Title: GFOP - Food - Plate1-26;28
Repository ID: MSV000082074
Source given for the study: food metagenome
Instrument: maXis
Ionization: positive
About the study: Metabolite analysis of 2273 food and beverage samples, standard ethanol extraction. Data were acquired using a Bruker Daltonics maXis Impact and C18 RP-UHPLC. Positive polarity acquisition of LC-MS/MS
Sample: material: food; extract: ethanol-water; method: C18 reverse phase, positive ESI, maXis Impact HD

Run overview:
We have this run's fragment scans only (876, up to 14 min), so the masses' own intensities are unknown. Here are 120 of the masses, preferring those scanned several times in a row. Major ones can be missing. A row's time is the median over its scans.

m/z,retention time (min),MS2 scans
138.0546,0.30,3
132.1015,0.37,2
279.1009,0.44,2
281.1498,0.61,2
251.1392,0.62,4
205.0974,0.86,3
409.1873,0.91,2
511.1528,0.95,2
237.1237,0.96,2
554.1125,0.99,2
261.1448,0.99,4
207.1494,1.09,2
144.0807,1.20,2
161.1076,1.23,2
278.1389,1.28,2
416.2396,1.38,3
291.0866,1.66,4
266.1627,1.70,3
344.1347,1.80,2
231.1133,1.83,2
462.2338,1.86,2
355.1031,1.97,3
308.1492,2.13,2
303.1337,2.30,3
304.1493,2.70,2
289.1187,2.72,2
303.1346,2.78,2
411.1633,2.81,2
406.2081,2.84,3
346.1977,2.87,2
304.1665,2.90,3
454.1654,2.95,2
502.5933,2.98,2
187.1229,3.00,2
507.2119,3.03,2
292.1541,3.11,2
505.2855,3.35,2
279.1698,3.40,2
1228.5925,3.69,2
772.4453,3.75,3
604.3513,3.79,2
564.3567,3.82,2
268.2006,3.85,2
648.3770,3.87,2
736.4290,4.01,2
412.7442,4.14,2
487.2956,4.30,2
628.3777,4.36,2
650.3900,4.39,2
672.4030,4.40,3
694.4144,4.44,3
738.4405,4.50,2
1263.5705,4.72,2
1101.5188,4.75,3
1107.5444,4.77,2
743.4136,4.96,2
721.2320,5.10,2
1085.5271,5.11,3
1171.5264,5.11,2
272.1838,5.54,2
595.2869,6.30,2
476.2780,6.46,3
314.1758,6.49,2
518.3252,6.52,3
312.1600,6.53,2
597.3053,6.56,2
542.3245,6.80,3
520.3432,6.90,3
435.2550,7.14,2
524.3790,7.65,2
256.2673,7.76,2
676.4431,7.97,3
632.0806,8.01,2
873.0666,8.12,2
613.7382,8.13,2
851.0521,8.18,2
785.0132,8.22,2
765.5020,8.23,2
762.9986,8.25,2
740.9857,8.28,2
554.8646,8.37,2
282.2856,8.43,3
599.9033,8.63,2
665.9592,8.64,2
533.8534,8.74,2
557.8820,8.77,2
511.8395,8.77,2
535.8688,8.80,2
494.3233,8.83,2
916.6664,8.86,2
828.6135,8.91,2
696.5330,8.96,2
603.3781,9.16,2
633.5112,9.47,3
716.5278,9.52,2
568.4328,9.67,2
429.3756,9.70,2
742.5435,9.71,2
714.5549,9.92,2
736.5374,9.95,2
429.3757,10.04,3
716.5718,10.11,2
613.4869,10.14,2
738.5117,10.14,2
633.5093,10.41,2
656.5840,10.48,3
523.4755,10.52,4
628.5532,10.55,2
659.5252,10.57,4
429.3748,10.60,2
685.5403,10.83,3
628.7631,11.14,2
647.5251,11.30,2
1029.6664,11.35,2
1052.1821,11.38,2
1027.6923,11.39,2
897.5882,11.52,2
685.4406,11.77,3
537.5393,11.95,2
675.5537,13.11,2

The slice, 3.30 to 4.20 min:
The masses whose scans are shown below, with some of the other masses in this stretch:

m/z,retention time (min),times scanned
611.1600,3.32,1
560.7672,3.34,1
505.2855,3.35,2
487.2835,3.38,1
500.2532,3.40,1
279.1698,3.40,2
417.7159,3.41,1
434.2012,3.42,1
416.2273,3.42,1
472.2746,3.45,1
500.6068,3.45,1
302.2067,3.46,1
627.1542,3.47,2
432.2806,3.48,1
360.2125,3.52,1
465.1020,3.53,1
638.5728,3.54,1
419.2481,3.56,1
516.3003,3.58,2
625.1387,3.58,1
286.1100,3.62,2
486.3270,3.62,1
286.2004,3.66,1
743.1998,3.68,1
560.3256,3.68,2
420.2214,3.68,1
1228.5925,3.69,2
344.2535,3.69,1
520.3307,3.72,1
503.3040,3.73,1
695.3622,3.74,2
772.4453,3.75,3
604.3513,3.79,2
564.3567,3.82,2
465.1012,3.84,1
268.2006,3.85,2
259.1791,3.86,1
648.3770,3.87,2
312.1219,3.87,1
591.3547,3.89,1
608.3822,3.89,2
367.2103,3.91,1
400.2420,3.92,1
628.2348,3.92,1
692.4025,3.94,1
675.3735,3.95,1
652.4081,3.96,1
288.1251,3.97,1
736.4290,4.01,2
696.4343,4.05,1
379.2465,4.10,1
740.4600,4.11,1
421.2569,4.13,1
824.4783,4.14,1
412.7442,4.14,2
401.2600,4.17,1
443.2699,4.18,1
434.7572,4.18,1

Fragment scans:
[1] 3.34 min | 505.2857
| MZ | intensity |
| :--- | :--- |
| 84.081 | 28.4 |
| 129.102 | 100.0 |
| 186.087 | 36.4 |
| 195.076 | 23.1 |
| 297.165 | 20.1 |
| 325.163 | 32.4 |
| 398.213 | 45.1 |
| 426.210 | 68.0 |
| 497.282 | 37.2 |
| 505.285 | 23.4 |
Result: Low-mass fragments fit 84.081 C5H10N+. Commonly read as 84.081 (lysine or pipecolate immonium), though other structures fit.

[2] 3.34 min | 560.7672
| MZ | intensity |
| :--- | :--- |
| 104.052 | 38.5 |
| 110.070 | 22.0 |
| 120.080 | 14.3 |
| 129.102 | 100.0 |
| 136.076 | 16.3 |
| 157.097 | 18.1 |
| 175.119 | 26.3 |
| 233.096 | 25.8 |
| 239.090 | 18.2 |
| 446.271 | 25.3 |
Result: No confident match or formula.

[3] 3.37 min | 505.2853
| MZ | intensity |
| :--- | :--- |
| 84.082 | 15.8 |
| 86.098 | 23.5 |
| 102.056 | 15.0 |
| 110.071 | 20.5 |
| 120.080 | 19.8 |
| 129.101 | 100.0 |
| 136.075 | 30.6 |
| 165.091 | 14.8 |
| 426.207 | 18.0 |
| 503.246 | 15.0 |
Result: Low-mass fragments fit 102.056 C4H8NO2+, 86.098 C5H12N+, 84.082 C5H10N+. Commonly read as 86.098 (leucine or isoleucine immonium), 84.082 (lysine or pipecolate immonium), though other structures fit.

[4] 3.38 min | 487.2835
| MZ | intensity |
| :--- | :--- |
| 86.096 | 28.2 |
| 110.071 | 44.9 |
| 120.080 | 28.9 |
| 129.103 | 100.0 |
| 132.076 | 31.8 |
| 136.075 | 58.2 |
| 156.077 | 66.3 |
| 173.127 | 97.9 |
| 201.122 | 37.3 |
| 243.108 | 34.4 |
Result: Low-mass fragments fit 86.096 C5H12N+. Commonly read as 86.096 (leucine or isoleucine immonium), though other structures fit. Tentative formulas, best first: C24H43N2O6S+ 0.09.

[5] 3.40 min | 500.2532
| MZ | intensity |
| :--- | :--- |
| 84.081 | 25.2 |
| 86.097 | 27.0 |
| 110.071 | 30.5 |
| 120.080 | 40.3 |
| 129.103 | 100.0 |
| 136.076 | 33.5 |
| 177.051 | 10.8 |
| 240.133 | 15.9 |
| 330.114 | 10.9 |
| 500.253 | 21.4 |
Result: Low-mass fragments fit 86.097 C5H12N+, 84.081 C5H10N+. Commonly read as 86.097 (leucine or isoleucine immonium), 84.081 (lysine or pipecolate immonium), though other structures fit.

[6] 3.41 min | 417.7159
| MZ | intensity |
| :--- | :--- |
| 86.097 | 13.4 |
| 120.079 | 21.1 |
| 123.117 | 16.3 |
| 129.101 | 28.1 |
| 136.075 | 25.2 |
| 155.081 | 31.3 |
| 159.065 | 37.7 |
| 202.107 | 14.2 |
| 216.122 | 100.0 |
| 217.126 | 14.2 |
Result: Low-mass fragments fit 86.097 C5H12N+.

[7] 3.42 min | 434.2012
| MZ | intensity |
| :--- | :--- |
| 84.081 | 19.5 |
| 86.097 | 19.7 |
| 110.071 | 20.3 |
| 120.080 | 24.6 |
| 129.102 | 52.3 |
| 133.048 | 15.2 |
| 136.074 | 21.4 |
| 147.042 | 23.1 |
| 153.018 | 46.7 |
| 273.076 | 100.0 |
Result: Composition C19H32NO10+; not identified further. A better scan would help confirm this.
Peak formulas, by exact mass: 153.018 C7H5O4+ | 147.042 C9H7O2+ | 133.048 C5H9O4+

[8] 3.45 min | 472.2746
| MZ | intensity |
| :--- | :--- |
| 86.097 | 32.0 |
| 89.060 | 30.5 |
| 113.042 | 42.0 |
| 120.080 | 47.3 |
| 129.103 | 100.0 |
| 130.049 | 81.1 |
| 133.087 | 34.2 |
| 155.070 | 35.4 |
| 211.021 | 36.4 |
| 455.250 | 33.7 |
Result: Composition C20H42NO11+; not identified further. A better scan would help confirm this.
Peak formulas, by exact mass: 455.250 C20H39O11+ (NH3 lost) | 211.021 C9H7O6+ | 155.070 C8H11O3+ | 133.087 C6H13O3+ | 89.060 C4H9O2+

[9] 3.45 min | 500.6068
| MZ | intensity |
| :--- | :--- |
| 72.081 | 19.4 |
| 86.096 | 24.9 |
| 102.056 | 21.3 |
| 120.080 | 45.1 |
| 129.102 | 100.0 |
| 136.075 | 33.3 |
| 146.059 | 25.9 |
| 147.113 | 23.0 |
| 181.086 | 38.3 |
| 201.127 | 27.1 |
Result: Low-mass fragments fit 102.056 C4H8NO2+, 86.096 C5H12N+, 72.081 C4H10N+. Commonly read as 86.096 (leucine or isoleucine immonium), though other structures fit.

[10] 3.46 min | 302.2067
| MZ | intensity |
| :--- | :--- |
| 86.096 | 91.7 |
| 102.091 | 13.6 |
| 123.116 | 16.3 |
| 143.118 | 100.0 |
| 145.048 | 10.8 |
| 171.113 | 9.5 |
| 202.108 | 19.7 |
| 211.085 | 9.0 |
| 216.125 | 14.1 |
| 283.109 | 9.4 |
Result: Ion C14H28N3O4+, likely [M+H]+ of C14H27N3O4; structure open.
Peak formulas, by exact mass: 216.125 C10H18NO4+ (C4H10N2 lost) | 202.108 C9H16NO4+ (C5H12N2 lost) | 171.113 C8H15N2O2+ (C6H13NO2 lost) | 143.118 C7H15N2O+ (C7H13NO3 lost) | 123.116 C9H15+ (C5H13N3O4 lost) | 102.091 C5H12NO+ | 86.096 C5H12N+

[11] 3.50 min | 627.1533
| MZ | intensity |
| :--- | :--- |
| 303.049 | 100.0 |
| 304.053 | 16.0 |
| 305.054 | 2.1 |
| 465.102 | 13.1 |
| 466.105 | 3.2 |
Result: Composition C27H31O17+; not identified further.
Peak formulas, by exact mass: 465.102 C21H21O12+ (C6H10O5 lost) | 303.049 C15H11O7+
Candidates, with the chance of each: 18% Delphinidin 3,5-diglucoside, OCC1OC(Oc2cc3c(OC4OC(CO)C(O)C(O)C4O)cc(O)cc3[o+]c2-c2cc(O)c(O)c(O)c2)C(O)C(O)C1O as [M]+ | 8% q-Gal-glu, O=c1c(OC2OC(CO)C(O)C(O)C2O)c(-c2ccc(O)c(O)c2)oc2cc(OC3OC(CO)C(O)C(O)C3O)cc(O)c12 as [M+H]+ | 74% something else

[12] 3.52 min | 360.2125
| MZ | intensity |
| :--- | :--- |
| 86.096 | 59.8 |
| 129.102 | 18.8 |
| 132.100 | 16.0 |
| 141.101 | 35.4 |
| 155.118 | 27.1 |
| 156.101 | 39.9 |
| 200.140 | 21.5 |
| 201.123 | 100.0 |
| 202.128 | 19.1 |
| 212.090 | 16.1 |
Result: Ion C16H30N3O6+, likely [M+H]+ of C16H29N3O6; structure open.
Peak formulas, by exact mass: 212.090 C10H14NO4+ (C6H16N2O2 lost) | 201.123 C9H17N2O3+ (C7H13NO3 lost) | 200.140 C9H18N3O2+ (C7H12O4 lost) | 156.101 C8H14NO2+ | 155.118 C8H15N2O+ | 141.101 C7H13N2O+ | 132.100 C6H14NO2+ | 129.102 C6H13N2O+ | 86.096 C5H12N+

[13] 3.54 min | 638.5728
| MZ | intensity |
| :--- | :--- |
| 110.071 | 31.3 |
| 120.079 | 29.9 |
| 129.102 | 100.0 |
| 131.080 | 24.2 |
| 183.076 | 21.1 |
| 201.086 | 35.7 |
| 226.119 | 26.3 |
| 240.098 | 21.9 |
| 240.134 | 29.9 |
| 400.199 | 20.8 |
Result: Not annotated.

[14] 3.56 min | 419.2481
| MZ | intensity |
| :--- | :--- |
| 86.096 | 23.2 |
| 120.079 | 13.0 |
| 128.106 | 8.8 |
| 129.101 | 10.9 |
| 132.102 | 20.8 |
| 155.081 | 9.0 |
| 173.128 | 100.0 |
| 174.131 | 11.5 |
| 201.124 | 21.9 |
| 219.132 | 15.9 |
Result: Ion C18H35N4O7+, likely [M+H]+ of C18H34N4O7; structure open. Class: Polypeptides.
Peak formulas, by exact mass: 219.132 C9H19N2O4+ | 201.124 C9H17N2O3+ | 173.128 C8H17N2O2+ | 155.081 C7H11N2O2+ | 132.102 C6H14NO2+ | 129.101 C6H13N2O+ | 128.106 C7H14NO+ | 120.079 C8H10N+ | 86.096 C5H12N+
Candidates for C18H34N4O7 [M+H]+, with the chance of each: 4% CC(C)CC(NC(=O)C(CO)NC(=O)C(CC(C)C)NC(=O)C(N)CO)C(=O)O (in silico) | 3% CCC(C)C(NC(=O)C(N)CO)C(=O)NC(CO)C(=O)NC(CC(C)C)C(=O)O (in silico) | 3% CCC(C)C(NC(=O)C(CO)NC(=O)C(NC(=O)C(N)CO)C(C)CC)C(=O)O (in silico) | 90% something else

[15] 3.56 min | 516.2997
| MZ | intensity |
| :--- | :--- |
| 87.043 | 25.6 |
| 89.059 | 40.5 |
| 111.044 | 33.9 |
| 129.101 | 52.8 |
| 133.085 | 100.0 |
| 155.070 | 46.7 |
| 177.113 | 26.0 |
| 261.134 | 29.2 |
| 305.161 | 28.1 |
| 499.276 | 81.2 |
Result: Composition C22H46NO12+; not identified further.
Peak formulas, by exact mass: 499.276 C22H43O12+ (NH3 lost) | 261.134 C12H21O6+ | 177.113 C8H17O4+ | 155.070 C8H11O3+ | 133.085 C6H13O3+ | 111.044 C6H7O2+ | 89.059 C4H9O2+ | 87.043 C4H7O2+

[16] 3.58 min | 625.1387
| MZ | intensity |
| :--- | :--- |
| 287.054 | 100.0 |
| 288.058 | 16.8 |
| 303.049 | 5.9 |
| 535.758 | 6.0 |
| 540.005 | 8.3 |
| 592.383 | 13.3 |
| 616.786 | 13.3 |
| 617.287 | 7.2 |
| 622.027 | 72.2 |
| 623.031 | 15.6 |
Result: Ion C27H29O17+, likely [M+H]+ of C27H28O17; structure open.

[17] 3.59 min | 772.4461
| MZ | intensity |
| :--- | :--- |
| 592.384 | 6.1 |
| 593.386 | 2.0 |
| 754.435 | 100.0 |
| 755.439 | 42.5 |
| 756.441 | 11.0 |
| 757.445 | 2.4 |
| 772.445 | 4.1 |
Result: Ion C39H66NO14+, likely [M+H]+ of C39H65NO14; structure open.
Peak formulas, by exact mass: 772.445 C39H66NO14+ precursor | 754.435 C39H64NO13+ (H2O lost) | 592.384 C33H54NO8+ (C6H12O6 lost)

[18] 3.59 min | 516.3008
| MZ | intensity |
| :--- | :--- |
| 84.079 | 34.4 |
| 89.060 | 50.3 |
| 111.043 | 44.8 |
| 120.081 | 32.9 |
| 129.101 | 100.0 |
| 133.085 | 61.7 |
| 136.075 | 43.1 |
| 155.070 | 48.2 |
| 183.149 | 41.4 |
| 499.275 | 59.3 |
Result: Composition C22H46NO12+; not identified further. A better scan would help confirm this.
Peak formulas, by exact mass: 499.275 C22H43O12+ (NH3 lost) | 155.070 C8H11O3+ | 133.085 C6H13O3+ | 111.043 C6H7O2+ | 89.060 C4H9O2+

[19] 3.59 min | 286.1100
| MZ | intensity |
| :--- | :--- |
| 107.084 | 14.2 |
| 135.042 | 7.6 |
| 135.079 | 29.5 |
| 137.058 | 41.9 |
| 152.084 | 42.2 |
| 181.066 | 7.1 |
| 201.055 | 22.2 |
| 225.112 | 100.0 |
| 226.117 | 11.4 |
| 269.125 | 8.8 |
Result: Ion formula probably C13H20NO4S+. A better scan would help confirm this.
Peak formulas, by exact mass: 225.112 C12H17O4+ (CH3NS lost) | 137.058 C8H9O2+ (C5H11NO2S lost) | 135.079 C9H11O+ (C4H9NO3S lost) | 107.084 C8H11+ (C5H9NO4S lost)

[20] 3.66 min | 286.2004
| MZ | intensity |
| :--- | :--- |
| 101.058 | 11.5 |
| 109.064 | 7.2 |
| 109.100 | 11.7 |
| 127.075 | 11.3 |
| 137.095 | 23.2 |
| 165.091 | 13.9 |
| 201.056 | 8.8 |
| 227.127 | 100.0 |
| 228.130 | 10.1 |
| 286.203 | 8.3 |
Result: Composition C15H28NO4+; not identified further.
Peak formulas, by exact mass: 286.203 C15H28NO4+ precursor | 227.127 C12H19O4+ (C3H9N lost) | 137.095 C9H13O+ (C6H15NO3 lost) | 127.075 C7H11O2+ (C8H17NO2 lost) | 109.100 C8H13+ (C7H15NO4 lost) | 109.064 C7H9O+ (C8H19NO3 lost) | 101.058 C5H9O2+ (C10H19NO2 lost)

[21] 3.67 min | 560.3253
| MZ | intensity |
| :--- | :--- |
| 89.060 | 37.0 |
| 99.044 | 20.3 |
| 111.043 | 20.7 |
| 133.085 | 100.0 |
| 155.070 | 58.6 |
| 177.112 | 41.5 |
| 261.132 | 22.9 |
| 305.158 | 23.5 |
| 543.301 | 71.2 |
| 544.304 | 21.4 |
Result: Ion C24H50NO13+, likely [M+NH4]+ of C24H46O13; structure open.
Peak formulas, by exact mass: 543.301 C24H47O13+ (NH3 lost) | 305.158 C14H25O7+ | 261.132 C12H21O6+ | 177.112 C8H17O4+ | 155.070 C8H11O3+ | 133.085 C6H13O3+ | 111.043 C6H7O2+ | 99.044 C5H7O2+ | 89.060 C4H9O2+

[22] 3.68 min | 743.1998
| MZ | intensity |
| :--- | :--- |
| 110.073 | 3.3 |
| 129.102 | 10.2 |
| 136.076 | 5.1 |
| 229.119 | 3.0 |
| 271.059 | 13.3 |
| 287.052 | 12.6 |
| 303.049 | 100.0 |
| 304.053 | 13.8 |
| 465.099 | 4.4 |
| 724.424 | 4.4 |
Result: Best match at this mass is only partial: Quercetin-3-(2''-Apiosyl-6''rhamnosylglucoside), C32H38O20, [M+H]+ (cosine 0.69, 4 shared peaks).

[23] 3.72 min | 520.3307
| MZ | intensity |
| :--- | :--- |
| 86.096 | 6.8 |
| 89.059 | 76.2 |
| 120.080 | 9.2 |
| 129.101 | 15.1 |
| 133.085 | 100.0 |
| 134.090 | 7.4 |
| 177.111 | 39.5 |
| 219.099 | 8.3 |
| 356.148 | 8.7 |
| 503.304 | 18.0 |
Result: Composition C22H50NO12+; not identified further. Class: Organooxygen compounds.
Peak formulas, by exact mass: 503.304 C22H47O12+ (NH3 lost) | 219.099 C13H15O3+ | 177.111 C8H17O4+ | 133.085 C6H13O3+ | 89.059 C4H9O2+

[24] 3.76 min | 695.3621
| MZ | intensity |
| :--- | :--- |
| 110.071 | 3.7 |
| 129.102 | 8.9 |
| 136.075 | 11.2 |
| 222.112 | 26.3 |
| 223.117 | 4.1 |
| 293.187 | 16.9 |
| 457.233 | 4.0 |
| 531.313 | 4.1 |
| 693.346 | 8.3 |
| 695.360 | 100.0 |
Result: Ion formula probably C37H51N4O9+.
Peak formulas, by exact mass: 695.360 C37H51N4O9+ precursor | 222.112 C12H16NO3+ | 136.075 C8H10NO+ | 129.102 C6H13N2O+ | 110.071 C5H8N3+
Candidates for C37H50N4O9 [M+H]+, with the chance of each: 11% O=C(CCc1ccc(O)c(O)c1)NCCCNCCCCN(CCCNC(=O)CCc1ccc(O)c(O)c1)C(=O)CCc1ccc(O)c(O)c1 (in silico) | 3% NCCCN(CCCCN(CCCNC(=O)CCc1ccc(O)c(O)c1)C(=O)CCc1ccc(O)c(O)c1)C(=O)CCc1ccc(O)c(O)c1 | 86% something else

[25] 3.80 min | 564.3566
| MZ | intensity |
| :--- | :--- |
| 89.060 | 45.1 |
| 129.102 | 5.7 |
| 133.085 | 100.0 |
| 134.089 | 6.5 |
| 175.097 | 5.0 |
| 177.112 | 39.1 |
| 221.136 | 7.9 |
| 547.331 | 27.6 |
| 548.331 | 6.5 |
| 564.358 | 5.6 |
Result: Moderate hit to dodecaethylene glycol, OCCOCCOCCOCCOCCOCCOCCOCCOCCOCCOCCOCCO; C24H50O13 as [M+NH4]+. The formula is firmer than the structure.
Peak formulas, by exact mass: 564.358 C24H54NO13+ precursor | 547.331 C24H51O13+ (NH3 lost) | 221.136 C10H21O5+ | 177.112 C8H17O4+ | 175.097 C8H15O4+ | 133.085 C6H13O3+ | 89.060 C4H9O2+

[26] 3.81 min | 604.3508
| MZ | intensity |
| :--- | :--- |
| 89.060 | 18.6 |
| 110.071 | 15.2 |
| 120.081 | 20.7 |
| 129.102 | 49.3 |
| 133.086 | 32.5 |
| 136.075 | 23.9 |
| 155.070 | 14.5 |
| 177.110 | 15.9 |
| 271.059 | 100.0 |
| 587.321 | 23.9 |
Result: Composition C26H54NO14+; not identified further. A better scan would help confirm this.
Peak formulas, by exact mass: 587.321 C26H51O14+ (NH3 lost) | 271.059 C15H11O5+ | 177.110 C8H17O4+ | 155.070 C8H11O3+ | 133.086 C6H13O3+ | 89.060 C4H9O2+

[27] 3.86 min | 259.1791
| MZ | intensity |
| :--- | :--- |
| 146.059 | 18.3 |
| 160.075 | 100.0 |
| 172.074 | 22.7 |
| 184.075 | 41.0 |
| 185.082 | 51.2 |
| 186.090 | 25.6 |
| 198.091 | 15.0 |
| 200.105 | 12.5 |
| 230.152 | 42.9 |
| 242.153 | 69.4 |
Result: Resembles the [M+NH4]+ spectrum of Piperine (O=C(C=CC=Cc1ccc2c(c1)OCO2)N1CCCCC1, m/z 303.1703); the precursor differs by -CO2. Formula C16H19NO, [M+NH4]+. Likely change: a carboxyl group missing. The link is tentative.
Peak formulas, by exact mass: 242.153 C16H20NO+ (NH3 lost) | 230.152 C15H20NO+ (CH3N lost) | 200.105 C13H14NO+ (C3H9N lost) | 186.090 C12H12NO+ (C4H11N lost) | 172.074 C11H10NO+ (C5H13N lost) | 160.075 C10H10NO+ (C6H13N lost) | 146.059 C9H8NO+ (C7H15N lost)

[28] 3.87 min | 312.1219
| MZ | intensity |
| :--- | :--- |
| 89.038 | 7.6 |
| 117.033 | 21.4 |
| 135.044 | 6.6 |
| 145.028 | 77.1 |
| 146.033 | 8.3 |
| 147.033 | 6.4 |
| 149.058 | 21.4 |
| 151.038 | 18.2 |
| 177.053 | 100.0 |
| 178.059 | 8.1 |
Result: Composition C18H18NO4+; not identified further.
Peak formulas, by exact mass: 177.053 C10H9O3+ (C8H9NO lost) | 151.038 C8H7O3+ (C10H11NO lost) | 149.058 C9H9O2+ (C9H9NO2 lost) | 145.028 C9H5O2+ (C9H13NO2 lost) | 135.044 C8H7O2+ (C10H11NO2 lost) | 117.033 C8H5O+ (C10H13NO3 lost) | 89.038 C7H5+

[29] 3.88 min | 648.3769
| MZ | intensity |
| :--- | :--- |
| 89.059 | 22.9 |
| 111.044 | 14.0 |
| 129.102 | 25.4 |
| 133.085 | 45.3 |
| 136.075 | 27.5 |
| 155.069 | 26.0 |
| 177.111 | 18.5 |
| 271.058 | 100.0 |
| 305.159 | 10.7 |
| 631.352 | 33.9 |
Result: Composition C28H58NO15+; not identified further. A better scan would help confirm this.
Peak formulas, by exact mass: 631.352 C28H55O15+ (NH3 lost) | 305.159 C14H25O7+ | 271.058 C15H11O5+ | 177.111 C8H17O4+ | 155.069 C8H11O3+ | 133.085 C6H13O3+ | 111.044 C6H7O2+ | 89.059 C4H9O2+

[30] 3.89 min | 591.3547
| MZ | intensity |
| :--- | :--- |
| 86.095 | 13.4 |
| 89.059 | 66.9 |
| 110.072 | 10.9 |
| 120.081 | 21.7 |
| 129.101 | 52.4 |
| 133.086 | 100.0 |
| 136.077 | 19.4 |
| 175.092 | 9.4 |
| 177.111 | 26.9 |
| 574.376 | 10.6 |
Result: Low-mass fragments fit 89.059 C4H9O2+, 86.095 C5H12N+. Commonly read as 89.059 (polyethylene glycol unit), though other structures fit.

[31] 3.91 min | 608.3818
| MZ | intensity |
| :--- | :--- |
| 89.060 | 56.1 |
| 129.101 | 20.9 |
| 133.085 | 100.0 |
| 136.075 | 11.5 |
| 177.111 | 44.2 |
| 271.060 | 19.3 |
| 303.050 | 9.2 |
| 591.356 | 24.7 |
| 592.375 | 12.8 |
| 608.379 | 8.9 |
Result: Best structure, with high confidence: HO-PEG13-OH, OCCOCCOCCOCCOCCOCCOCCOCCOCCOCCOCCOCCOCCO (C26H54O14, [M+NH4]+). Class: Organooxygen compounds.
Peak formulas, by exact mass: 608.379 C26H58NO14+ precursor | 591.356 C26H55O14+ (NH3 lost) | 177.111 C8H17O4+ | 133.085 C6H13O3+ | 89.060 C4H9O2+
Candidates for C26H54O14 [M+NH4]+, with the chance of each: 92% HO-PEG13-OH, OCCOCCOCCOCCOCCOCCOCCOCCOCCOCCOCCOCCOCCO | 8% something else

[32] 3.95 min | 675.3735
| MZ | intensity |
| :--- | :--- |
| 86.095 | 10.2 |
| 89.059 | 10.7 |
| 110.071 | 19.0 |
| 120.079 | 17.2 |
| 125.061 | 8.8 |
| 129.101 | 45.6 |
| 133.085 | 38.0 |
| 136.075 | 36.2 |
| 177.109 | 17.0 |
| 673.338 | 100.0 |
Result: Low-mass fragments fit 89.059 C4H9O2+, 86.095 C5H12N+.

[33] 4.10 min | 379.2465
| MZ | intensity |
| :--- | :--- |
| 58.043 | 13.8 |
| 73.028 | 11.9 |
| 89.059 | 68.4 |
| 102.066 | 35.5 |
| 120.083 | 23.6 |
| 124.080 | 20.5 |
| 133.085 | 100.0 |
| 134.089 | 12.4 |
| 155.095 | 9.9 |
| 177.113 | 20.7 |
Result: Low-mass fragments fit 89.059 C4H9O2+, 73.028 C3H5O2+. Commonly read as 89.059 (polyethylene glycol unit), though other structures fit.

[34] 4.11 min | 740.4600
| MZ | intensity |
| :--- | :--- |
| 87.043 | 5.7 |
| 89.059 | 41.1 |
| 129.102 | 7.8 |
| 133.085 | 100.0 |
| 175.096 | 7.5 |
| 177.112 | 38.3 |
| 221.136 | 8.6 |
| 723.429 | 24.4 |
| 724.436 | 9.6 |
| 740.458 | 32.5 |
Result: Tentatively HO-PEG16-OH, OCCOCCOCCOCCOCCOCCOCCOCCOCCOCCOCCOCCOCCOCCOCCOCCO (C32H66O17, [M+NH4]+). Class: Organooxygen compounds.
Peak formulas, by exact mass: 740.458 C32H70NO17+ precursor | 723.429 C32H67O17+ (NH3 lost) | 221.136 C10H21O5+ | 177.112 C8H17O4+ | 175.096 C8H15O4+ | 133.085 C6H13O3+ | 89.059 C4H9O2+ | 87.043 C4H7O2+
Candidates for C32H66O17 [M+NH4]+, with the chance of each: 67% HO-PEG16-OH, OCCOCCOCCOCCOCCOCCOCCOCCOCCOCCOCCOCCOCCOCCOCCOCCO | 33% something else

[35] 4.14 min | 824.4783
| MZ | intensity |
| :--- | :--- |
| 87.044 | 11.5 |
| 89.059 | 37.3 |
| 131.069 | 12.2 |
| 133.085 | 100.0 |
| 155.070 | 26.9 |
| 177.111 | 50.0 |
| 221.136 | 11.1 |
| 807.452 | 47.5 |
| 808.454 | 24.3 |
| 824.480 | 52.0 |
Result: Mass differences fit NH3 to 807.452. Low-mass fragments fit 89.059 C4H9O2+, 87.044 C4H7O2+. Commonly read as 89.059 (polyethylene glycol unit), though other structures fit.

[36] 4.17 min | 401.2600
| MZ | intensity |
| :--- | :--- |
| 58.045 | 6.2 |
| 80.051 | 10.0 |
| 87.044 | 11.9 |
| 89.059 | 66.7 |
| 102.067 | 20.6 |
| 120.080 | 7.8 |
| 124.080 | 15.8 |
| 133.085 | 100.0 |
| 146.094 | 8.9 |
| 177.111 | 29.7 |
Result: Low-mass fragments fit 89.059 C4H9O2+, 87.044 C4H7O2+. Commonly read as 89.059 (polyethylene glycol unit), though other structures fit.

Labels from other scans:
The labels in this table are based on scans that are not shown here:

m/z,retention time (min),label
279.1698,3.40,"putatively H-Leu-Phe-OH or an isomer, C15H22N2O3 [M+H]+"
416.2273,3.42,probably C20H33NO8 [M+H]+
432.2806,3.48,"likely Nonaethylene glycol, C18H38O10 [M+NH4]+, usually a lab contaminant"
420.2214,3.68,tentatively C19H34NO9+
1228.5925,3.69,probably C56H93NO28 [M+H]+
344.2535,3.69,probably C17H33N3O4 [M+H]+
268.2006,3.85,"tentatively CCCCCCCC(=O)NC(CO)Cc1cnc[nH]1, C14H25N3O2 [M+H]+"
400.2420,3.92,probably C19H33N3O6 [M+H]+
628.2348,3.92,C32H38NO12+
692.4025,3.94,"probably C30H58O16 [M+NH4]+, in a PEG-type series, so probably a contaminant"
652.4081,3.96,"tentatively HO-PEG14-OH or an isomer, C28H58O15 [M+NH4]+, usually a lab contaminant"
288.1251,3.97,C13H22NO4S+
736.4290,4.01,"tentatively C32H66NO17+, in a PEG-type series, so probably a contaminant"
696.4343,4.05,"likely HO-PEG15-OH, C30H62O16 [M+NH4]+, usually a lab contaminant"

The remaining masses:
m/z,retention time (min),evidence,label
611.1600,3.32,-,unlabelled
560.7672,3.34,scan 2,unlabelled
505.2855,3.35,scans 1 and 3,unlabelled
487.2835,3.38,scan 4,unlabelled
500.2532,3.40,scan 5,unlabelled
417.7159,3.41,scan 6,unlabelled
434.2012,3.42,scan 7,probably C19H32NO10+
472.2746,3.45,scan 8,"probably C20H42NO11+, in a PEG-type series, so probably a contaminant"
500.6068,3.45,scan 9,unlabelled
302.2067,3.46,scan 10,probably C14H27N3O4 [M+H]+
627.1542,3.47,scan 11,C27H31O17+
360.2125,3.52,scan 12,probably C16H29N3O6 [M+H]+
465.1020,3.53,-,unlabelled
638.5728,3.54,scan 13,unlabelled
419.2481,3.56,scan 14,probably C18H34N4O7 [M+H]+
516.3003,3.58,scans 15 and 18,"C22H46NO12+, in a PEG-type series, so probably a contaminant"
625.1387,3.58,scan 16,probably C27H28O17 [M+H]+
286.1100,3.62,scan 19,tentatively C13H20NO4S+
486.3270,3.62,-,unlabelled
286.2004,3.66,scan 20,C15H28NO4+
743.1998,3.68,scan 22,unlabelled
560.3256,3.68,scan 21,"probably C24H46O13 [M+NH4]+, in a PEG-type series, so probably a contaminant"
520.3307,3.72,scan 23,"C22H50NO12+, in a PEG-type series, so probably a contaminant"
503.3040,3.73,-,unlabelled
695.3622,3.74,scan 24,tentatively C37H51N4O9+
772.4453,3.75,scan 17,probably C39H65NO14 [M+H]+
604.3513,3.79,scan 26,"probably C26H54NO14+, in a PEG-type series, so probably a contaminant"
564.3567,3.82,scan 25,"tentatively dodecaethylene glycol or an isomer, C24H50O13 [M+NH4]+, usually a lab contaminant"
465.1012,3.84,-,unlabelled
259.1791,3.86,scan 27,probably C16H19NO [M+NH4]+
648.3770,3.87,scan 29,"probably C28H58NO15+, in a PEG-type series, so probably a contaminant"
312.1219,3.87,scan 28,C18H18NO4+
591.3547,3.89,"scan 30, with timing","probably [M+H]+ of the molecule that gives 608.3822 (HO-PEG13-OH), usually a lab contaminant"
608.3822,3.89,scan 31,"HO-PEG13-OH, C26H54O14 [M+NH4]+, usually a lab contaminant"
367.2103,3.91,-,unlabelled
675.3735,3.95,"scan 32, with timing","probably [M+H]+ of the molecule that gives 692.4025 (C30H58O16), in a PEG-type series, so probably a contaminant"
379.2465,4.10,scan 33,unlabelled
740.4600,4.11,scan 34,"tentatively HO-PEG16-OH, C32H66O17 [M+NH4]+, usually a lab contaminant"
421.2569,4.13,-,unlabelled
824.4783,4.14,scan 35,unlabelled
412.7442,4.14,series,"probably an ethoxylated polymer, one of a series 44.026 Da apart in neutral mass"
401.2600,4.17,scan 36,unlabelled
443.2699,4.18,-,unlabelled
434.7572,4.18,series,"probably an ethoxylated polymer, one of a series 44.026 Da apart in neutral mass"

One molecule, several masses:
- At 3.89 min, 2 masses probably come from one molecule, HO-PEG13-OH (C26H54O14), usually a lab contaminant: 608.3822 [M+NH4]+ and 591.3547 [M+H]+.
- At 3.94 min, 2 masses probably come from one molecule, C30H58O16, in a PEG-type series, so probably a contaminant: 692.4025 [M+NH4]+ and 675.3735 [M+H]+.